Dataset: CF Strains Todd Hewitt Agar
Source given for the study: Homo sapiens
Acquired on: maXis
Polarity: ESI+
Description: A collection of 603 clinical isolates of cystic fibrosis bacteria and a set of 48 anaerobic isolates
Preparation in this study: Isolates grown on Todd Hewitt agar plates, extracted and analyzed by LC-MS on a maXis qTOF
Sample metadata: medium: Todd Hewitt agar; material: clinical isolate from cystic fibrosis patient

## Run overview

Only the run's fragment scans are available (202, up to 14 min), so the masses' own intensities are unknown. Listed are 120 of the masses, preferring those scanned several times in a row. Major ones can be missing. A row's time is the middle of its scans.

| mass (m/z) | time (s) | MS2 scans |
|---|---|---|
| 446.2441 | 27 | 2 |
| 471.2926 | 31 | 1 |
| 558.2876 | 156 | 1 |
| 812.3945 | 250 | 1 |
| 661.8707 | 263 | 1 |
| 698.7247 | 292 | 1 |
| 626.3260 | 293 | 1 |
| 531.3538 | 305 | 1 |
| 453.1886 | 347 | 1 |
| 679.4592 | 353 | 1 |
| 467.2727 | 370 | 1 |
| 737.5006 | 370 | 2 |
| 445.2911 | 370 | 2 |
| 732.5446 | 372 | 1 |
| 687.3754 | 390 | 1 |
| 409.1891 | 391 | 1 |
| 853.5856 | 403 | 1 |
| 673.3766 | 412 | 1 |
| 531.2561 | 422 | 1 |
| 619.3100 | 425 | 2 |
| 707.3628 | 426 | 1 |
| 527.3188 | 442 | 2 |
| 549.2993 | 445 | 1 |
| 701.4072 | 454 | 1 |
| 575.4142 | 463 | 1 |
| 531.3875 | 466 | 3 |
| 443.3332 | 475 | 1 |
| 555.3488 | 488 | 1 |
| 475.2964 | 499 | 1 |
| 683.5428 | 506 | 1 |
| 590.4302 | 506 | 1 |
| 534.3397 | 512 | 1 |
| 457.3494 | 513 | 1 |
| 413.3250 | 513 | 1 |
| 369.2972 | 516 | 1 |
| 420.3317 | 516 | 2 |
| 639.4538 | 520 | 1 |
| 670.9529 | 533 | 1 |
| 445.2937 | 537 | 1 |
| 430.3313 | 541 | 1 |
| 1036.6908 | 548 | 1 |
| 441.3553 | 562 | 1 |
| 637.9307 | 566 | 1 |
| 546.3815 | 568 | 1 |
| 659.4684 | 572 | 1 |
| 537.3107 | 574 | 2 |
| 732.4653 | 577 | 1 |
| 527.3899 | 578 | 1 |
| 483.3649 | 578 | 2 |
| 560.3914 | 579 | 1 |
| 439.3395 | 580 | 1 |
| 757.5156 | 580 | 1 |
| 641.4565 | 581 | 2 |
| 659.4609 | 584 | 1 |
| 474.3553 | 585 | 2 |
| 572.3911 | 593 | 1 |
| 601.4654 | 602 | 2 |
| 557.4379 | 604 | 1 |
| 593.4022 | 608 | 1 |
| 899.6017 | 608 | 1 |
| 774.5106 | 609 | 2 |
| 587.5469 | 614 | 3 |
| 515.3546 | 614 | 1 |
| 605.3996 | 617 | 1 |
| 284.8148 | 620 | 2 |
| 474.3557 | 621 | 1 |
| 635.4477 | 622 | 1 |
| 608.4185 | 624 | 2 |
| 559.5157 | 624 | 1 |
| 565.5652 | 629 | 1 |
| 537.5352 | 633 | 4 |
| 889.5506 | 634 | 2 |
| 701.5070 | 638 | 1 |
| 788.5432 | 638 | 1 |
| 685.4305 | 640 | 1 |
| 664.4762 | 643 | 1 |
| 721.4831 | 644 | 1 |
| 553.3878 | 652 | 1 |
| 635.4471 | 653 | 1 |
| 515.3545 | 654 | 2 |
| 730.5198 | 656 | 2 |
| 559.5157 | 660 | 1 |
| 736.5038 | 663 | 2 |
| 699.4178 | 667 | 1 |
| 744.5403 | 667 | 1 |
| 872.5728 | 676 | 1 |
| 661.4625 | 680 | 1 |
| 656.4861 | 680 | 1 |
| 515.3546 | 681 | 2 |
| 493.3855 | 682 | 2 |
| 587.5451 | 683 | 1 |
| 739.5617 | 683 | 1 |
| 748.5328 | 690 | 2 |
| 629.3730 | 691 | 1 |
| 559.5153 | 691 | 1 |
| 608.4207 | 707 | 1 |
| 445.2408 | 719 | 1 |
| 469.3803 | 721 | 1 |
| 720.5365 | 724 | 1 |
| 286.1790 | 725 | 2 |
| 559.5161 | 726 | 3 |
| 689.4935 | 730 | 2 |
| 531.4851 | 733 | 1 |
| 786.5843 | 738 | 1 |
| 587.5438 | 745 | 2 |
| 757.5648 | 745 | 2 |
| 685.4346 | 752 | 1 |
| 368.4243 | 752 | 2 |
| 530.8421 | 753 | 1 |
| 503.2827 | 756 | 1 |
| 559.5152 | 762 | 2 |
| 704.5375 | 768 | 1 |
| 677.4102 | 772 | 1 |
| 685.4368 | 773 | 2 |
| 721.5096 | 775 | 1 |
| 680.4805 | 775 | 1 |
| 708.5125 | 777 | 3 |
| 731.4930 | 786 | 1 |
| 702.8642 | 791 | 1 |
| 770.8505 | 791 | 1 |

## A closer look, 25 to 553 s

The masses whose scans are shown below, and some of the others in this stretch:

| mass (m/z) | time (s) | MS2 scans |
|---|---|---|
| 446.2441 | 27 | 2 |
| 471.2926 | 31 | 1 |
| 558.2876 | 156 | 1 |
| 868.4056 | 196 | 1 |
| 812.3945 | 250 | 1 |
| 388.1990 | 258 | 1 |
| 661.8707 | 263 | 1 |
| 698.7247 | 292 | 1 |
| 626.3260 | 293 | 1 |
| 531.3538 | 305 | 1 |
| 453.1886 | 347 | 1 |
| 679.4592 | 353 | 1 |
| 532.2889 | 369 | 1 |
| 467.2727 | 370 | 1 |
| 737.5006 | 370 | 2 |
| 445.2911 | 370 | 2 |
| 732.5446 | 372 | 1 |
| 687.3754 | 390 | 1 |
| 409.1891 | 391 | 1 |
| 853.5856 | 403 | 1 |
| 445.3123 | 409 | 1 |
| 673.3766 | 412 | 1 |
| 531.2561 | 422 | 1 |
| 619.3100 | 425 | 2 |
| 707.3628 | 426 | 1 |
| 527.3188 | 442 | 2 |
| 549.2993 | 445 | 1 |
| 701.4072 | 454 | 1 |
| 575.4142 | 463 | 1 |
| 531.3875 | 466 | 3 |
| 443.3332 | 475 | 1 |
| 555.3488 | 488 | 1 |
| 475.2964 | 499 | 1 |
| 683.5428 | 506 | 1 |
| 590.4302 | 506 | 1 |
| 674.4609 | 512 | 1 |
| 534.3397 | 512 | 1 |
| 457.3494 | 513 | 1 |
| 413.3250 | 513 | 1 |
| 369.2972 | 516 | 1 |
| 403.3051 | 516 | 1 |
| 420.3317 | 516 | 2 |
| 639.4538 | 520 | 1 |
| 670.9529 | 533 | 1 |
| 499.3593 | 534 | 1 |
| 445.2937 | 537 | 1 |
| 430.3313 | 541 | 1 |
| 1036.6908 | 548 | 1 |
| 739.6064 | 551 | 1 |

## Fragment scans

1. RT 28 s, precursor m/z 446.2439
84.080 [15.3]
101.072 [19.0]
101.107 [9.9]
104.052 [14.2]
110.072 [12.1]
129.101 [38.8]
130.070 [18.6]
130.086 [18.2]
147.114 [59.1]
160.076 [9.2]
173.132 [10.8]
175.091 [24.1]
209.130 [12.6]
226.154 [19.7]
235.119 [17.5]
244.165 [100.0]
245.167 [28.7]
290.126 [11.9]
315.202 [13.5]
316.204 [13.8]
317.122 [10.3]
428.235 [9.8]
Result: C19H36N5O5S+; most likely C19H35N5O5S as [M+H]+. No structure assigned. Class: Polypeptides. A better scan would help confirm this.
Peak assignments: 84.080 C5H10N+; 101.072 C4H9N2O+; 101.107 C5H13N2+; 104.052 C4H10NS+; 110.072 C5H8N3+; 129.101 C6H13N2O+; 130.086 C6H12NO2+; 160.076 C10H10NO+; 173.132 C13H17+; 226.154 C11H20N3O2+; 244.165 C11H22N3O3+; 290.126 C10H20N5O3S+; 315.202 C14H27N4O4+; 316.204 C15H30N3O2S+
Possible structures for C19H35N5O5S [M+H]+ (probability): CSCCC(N)C(=O)NC(C)C(=O)N1CCCC1C(=O)NC(CCCCN)C(=O)O (in silico), p=19%; other, p=81%

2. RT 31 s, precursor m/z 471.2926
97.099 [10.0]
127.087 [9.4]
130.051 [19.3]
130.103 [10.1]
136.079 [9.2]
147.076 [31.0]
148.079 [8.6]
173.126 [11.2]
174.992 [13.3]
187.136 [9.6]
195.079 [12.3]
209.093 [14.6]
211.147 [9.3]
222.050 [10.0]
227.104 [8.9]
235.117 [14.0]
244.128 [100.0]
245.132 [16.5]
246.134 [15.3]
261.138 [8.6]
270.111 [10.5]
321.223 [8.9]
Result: Best ion formula, uncertain: C21H39N6O6+.
Peak assignments: 127.087 C6H11N2O+; 130.051 C5H8NO3+; 147.076 C5H11N2O3+; 195.079 C14H11O+; 209.093 C10H13N2O3+; 211.147 C16H19+; 222.050 C9H8N3O4+; 244.128 C10H18N3O4+; 321.223 C12H29N6O4+

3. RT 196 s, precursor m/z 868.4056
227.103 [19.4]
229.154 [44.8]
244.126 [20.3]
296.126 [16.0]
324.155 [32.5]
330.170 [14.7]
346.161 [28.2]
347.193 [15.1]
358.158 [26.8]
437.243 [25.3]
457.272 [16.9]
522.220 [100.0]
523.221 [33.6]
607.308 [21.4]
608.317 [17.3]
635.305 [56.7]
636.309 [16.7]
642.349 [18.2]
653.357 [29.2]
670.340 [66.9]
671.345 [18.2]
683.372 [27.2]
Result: Best ion formula, uncertain: C37H58N9O15+. This ion alone may not settle the call.
Peak assignments: 229.154 C11H21N2O3+

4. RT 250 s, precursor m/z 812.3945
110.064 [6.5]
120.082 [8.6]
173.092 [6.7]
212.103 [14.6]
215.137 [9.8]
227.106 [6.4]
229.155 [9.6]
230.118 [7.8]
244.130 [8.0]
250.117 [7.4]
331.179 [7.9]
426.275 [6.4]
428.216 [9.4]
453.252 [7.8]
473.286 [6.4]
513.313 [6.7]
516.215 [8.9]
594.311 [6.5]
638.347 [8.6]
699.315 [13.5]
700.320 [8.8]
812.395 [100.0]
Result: Best ion formula, uncertain: C41H55N7NaO9+. This ion alone may not settle the call.
Peak assignments: 227.106 C15H15O2+; 812.395 precursor

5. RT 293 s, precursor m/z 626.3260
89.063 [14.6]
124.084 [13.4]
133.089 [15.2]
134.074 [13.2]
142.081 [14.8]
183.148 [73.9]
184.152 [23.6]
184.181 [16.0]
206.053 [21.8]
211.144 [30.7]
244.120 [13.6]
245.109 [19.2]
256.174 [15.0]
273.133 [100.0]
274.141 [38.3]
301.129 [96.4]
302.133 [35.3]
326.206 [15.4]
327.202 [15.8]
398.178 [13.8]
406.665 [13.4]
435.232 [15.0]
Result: C31H44N7O7+; most likely C31H43N7O7 as [M+H]+. No structure assigned. A better scan would help confirm this.
Peak assignments: 183.148 C10H19N2O+; 184.181 C10H22N3+; 211.144 C11H19N2O2+; 245.109 C5H17N4O7+; 327.202 C15H27N4O4+; 435.232 C20H31N6O5+

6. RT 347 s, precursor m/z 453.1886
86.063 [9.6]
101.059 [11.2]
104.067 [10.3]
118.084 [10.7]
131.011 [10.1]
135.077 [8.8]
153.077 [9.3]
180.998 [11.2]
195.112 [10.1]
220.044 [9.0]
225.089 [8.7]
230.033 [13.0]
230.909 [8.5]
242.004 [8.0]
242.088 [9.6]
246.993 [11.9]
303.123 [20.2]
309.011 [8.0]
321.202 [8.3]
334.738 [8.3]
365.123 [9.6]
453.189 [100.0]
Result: Best ion formula, uncertain: C24H30NaO7+. This ion alone may not settle the call.

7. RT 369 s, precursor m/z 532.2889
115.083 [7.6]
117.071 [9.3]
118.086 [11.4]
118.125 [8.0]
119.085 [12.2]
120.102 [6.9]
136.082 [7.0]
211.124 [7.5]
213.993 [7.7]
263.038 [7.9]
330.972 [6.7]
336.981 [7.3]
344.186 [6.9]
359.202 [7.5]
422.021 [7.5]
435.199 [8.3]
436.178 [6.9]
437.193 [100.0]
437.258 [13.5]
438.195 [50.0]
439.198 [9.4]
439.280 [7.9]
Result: Fragments with one fitting formula: 120.102 C5H14NO2+, 118.086 C5H12NO2+. No confident formula. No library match.

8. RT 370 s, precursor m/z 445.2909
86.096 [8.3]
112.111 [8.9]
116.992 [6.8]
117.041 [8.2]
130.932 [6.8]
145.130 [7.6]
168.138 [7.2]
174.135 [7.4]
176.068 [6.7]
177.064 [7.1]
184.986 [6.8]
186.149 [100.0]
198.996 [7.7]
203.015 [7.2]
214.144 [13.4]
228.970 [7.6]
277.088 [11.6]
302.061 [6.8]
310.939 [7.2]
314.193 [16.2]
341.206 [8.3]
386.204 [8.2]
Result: Best ion formula, uncertain: C22H41N2O7+.
Peak assignments: 86.096 C5H12N+; 112.111 C7H14N+; 116.992 C2HN2O4+; 168.138 C10H18NO+; 177.064 C9H9N2O2+; 186.149 C10H20NO2+; 214.144 C11H20NO3+; 314.193 C16H28NO5+; 341.206 C17H29N2O5+
Possible structures for C22H40N2O7 [M+H]+ (probability): Subenniatin A, CC(C)C(O)C(=O)N(C)C(C(=O)OC(C(=O)N(C)C(C(=O)O)C(C)C)C(C)C)C(C)C, p=17%; CC(C)CC(O)C(=O)NC(C(=O)OC(C(=O)NC(CC(C)C)C(=O)O)C(C)C)C(C)C, p=4%; CCC(C)C(NC(=O)C(OC(=O)C(NC(=O)C(O)C(C)C)C(C)CC)C(C)C)C(=O)O (in silico), p=3%; other, p=76%

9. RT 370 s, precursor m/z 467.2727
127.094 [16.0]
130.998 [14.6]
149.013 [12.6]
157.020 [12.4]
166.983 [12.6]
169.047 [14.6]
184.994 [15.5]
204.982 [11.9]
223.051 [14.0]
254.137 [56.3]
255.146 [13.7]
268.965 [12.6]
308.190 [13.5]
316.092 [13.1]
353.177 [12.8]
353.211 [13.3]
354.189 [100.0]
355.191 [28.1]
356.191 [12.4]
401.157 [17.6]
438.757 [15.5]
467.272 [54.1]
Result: Best ion formula, uncertain: C22H40N2NaO7+. This ion alone may not settle the call.
Peak assignments: 130.998 C4H3O5+; 169.047 C6H10NaO4+; 467.272 precursor

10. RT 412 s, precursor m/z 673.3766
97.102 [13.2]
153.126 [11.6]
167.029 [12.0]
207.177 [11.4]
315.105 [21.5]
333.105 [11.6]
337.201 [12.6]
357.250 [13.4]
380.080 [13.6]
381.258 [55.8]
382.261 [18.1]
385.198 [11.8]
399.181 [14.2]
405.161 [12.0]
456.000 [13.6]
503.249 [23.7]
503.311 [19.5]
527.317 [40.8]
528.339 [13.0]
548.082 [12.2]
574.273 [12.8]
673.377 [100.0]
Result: C32H58NaO13+; most likely C32H58O13 as [M+Na]+. No structure assigned.
Peak assignments: 97.102 C7H13+; 153.126 C10H17O+; 337.201 C19H29O5+; 381.258 C20H38NaO5+; 405.161 C14H29O13+; 527.317 C26H48NaO9+; 673.377 precursor
Possible structures for C32H58O13 [M+Na]+ (probability): Rha-Rha-C10-C10, CCCCCCCC(CC(=O)O)OC(=O)CC(CCCCCCC)OC1OC(C)C(O)C(O)C1OC1OC(C)C(O)C(O)C1O, p=38%; CCCCCCCC(CC(=O)O)OC(=O)CC(CCCCCCC)OC1OC(C)C(O)C(OC2OC(C)C(O)C(O)C2O)C1O, p=10%; CCCCCC(C)C(CC(=O)O)OC(=O)CC(OC1OC(C)C(O)C(O)C1OC1OC(C)C(O)C(O)C1O)C(C)CCCCC, p=7%; CC1OC(OC2C(OCCCCCCCCCC(=O)OCCCCCCCCCC(=O)O)OC(C)C(O)C2O)C(O)C(O)C1O, p=4%; other, p=41%

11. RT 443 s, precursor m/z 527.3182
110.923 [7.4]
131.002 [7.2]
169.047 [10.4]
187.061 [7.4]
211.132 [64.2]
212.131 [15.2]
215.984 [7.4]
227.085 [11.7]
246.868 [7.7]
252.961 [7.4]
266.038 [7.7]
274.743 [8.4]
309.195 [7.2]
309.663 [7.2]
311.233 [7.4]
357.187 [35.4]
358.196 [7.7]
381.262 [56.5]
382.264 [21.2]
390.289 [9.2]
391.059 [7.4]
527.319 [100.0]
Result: [M+Na]+ of C26H48O9; a weak lead is Rha-C10-C10, CCCCCCCC(CC(=O)O)OC(=O)CC(CCCCCCC)OC1OC(C)C(O)C(O)C1O or something close to it.
Peak assignments: 169.047 C6H10NaO4+; 187.061 C8H11O5+; 527.319 precursor

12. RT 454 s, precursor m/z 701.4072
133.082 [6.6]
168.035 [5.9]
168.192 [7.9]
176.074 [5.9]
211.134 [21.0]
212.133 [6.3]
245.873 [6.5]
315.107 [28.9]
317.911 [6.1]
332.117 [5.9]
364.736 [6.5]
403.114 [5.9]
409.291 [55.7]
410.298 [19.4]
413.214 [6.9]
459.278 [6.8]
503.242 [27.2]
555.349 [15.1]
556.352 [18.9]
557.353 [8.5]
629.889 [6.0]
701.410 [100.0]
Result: Best ion formula, uncertain: C34H62NaO13+.
Peak assignments: 211.134 C12H19O3+; 315.107 C14H19O8+; 459.278 C20H43O11+; 503.242 C22H40NaO11+; 555.349 C28H52NaO9+; 701.410 precursor

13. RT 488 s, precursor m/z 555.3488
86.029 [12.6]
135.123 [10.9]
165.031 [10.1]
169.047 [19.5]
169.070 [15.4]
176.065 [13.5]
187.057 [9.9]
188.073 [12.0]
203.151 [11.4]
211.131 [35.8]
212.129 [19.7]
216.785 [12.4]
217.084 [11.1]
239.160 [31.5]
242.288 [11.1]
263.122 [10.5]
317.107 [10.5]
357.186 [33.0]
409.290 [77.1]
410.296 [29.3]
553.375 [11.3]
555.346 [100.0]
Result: Best ion formula, uncertain: C28H52NaO9+. A better scan would help confirm this.
Peak assignments: 169.047 C6H10NaO4+; 169.070 C5H13O6+; 187.057 C6H12NaO5+; 239.160 C12H24NaO3+; 357.186 C16H30NaO7+; 409.290 C22H42NaO5+; 555.346 precursor

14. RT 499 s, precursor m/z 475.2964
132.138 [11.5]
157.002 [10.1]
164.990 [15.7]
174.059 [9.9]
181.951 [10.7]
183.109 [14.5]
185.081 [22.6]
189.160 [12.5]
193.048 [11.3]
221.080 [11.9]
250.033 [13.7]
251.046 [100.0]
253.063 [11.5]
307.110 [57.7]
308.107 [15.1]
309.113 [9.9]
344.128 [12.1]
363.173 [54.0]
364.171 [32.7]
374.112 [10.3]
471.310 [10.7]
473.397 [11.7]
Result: Best ion formula, uncertain: C28H44O4P+.

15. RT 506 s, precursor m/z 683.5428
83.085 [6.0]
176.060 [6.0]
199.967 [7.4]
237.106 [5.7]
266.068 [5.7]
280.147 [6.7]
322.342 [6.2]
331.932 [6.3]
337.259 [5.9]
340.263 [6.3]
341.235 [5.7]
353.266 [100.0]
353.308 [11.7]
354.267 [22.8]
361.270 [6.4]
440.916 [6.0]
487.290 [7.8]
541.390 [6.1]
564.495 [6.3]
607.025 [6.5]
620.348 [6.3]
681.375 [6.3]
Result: Composition C38H76NaO8+; not identified further. A better scan would help confirm this.
Peak assignments: 83.085 C6H11+; 337.259 C17H37O6+

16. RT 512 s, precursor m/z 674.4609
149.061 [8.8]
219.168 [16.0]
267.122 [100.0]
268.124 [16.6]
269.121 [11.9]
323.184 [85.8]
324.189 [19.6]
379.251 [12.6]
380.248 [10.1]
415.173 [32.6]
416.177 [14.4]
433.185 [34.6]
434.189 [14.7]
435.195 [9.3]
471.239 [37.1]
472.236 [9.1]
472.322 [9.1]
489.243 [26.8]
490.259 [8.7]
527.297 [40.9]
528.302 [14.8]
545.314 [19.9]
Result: Best ion formula, uncertain: C39H64NO8+. This ion alone may not settle the call.
Peak assignments: 267.122 C14H19O5+; 269.121 C10H21O8+; 323.184 C18H27O5+; 433.185 C23H29O8+; 472.322 C25H46NO7+; 489.243 C27H37O8+

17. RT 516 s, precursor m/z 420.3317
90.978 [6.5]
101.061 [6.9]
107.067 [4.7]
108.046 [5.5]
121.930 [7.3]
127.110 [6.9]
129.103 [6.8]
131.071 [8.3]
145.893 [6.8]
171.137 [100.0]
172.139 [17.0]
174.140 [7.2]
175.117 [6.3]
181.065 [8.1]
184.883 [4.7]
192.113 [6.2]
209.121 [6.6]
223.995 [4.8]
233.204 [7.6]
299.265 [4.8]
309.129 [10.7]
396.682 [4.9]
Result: Best ion formula, uncertain: C22H46NO6+.
Peak assignments: 131.071 C6H11O3+; 171.137 C10H19O2+

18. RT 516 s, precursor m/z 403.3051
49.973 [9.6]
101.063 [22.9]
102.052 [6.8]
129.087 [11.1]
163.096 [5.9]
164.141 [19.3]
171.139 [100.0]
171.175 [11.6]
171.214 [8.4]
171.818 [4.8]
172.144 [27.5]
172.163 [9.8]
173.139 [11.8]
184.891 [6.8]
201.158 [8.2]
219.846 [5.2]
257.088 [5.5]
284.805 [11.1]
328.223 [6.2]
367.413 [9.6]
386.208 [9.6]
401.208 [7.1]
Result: Best ion formula, uncertain: C22H43O6+. A better scan would help confirm this.

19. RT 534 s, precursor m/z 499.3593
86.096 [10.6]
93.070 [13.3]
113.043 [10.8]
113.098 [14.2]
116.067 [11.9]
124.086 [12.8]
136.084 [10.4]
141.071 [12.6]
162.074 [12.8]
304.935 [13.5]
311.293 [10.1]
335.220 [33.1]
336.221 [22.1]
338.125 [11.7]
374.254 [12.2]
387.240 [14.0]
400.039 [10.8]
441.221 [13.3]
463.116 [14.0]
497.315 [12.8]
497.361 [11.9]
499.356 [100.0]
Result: Fragments with one fitting formula: 93.070 C7H9+, 86.096 C5H12N+. Often a marker: 86.096 (leucine or isoleucine immonium); isomers are possible. No confident formula. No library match.

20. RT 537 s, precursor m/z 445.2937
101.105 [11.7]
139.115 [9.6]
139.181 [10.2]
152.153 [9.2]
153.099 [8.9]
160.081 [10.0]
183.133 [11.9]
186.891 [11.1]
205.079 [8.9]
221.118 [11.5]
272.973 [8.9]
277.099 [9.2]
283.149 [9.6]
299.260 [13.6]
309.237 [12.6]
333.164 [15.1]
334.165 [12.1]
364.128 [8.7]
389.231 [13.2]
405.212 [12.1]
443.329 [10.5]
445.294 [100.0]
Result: Best ion formula, uncertain: C25H42NaO5+. This ion alone may not settle the call.

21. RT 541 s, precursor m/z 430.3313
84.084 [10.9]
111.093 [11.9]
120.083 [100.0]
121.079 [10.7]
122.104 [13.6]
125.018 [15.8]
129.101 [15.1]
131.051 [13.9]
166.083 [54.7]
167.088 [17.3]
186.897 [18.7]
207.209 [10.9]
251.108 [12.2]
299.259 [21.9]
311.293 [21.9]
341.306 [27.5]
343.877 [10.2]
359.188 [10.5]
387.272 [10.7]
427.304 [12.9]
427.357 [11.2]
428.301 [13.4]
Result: Composition C27H44NO3+; not identified further. Much of the strong signal is not assigned to this ion.

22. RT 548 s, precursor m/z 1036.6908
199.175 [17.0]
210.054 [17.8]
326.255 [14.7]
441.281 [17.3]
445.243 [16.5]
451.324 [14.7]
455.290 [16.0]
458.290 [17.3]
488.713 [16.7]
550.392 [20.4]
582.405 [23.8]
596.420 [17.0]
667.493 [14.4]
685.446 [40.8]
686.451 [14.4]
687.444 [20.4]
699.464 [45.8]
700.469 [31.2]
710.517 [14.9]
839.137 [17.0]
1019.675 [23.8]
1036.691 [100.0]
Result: C53H94N7O13+; most likely C53H93N7O13 as [M+H]+. No structure assigned. Class: Peptidomimetics.
Peak assignments: 210.054 C13H8NO2+; 1036.691 precursor

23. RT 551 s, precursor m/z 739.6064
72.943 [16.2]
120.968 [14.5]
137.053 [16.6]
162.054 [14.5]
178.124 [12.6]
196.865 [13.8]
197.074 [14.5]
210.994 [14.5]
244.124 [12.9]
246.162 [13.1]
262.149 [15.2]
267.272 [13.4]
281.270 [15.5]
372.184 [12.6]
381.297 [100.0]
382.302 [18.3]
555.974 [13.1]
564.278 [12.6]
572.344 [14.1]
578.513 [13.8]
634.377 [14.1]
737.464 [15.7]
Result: Composition C42H84NaO8+; not identified further. A better scan would help confirm this. Much of the strong signal is not assigned to this ion.

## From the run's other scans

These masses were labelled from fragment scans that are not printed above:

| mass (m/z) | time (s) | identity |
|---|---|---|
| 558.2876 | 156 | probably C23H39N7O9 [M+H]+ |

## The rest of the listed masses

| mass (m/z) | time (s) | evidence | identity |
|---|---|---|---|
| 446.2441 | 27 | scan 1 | probably C19H35N5O5S [M+H]+ |
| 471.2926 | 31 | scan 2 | tentatively C21H39N6O6+ |
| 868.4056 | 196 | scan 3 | tentatively C37H58N9O15+ |
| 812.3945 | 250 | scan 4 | tentatively C41H55N7NaO9+ |
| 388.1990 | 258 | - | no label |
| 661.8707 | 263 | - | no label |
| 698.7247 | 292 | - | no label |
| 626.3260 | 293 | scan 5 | probably C31H43N7O7 [M+H]+ |
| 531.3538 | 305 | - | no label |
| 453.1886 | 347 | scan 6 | tentatively C24H30NaO7+ |
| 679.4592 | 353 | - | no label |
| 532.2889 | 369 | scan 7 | no label |
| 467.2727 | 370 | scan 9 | tentatively C22H40N2NaO7+ |
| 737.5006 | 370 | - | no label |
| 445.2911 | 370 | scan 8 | tentatively C22H41N2O7+ |
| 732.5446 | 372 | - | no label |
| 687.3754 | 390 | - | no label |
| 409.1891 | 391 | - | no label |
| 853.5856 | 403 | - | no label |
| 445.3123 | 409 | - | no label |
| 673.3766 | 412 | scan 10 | probably C32H58O13 [M+Na]+ |
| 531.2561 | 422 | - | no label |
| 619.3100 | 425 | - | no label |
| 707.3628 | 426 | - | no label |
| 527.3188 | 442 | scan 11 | tentatively Rha-C10-C10 or an isomer, C26H48O9 [M+Na]+ |
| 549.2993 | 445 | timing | probably [M+2Na-H]+ of the molecule that gives 527.3188 (tentatively Rha-C10-C10 or an isomer) |
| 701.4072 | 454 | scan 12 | tentatively C34H62NaO13+ |
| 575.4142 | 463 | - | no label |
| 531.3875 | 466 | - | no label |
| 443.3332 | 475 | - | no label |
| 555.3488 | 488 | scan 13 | tentatively C28H52NaO9+ |
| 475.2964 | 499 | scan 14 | tentatively C28H44O4P+ |
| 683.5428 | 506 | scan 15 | probably C38H76NaO8+ |
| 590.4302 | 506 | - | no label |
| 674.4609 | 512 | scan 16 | tentatively C39H64NO8+ |
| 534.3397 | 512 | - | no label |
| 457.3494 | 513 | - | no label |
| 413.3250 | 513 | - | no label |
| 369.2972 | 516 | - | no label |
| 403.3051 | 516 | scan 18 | tentatively C22H43O6+ |
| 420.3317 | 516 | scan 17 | tentatively C22H46NO6+ |
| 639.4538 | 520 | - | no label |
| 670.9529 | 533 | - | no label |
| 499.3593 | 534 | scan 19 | no label |
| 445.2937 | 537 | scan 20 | tentatively C25H42NaO5+ |
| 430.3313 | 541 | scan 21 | probably C27H44NO3+ (the spectrum may be mixed) |
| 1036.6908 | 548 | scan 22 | probably C53H93N7O13 [M+H]+ |
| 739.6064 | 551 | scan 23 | probably C42H84NaO8+ (the spectrum may be mixed) |

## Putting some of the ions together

- At 442 s, 2 masses probably come from one molecule, tentatively Rha-C10-C10 or an isomer (C26H48O9): 527.3188 [M+Na]+ and 549.2993 [M+2Na-H]+.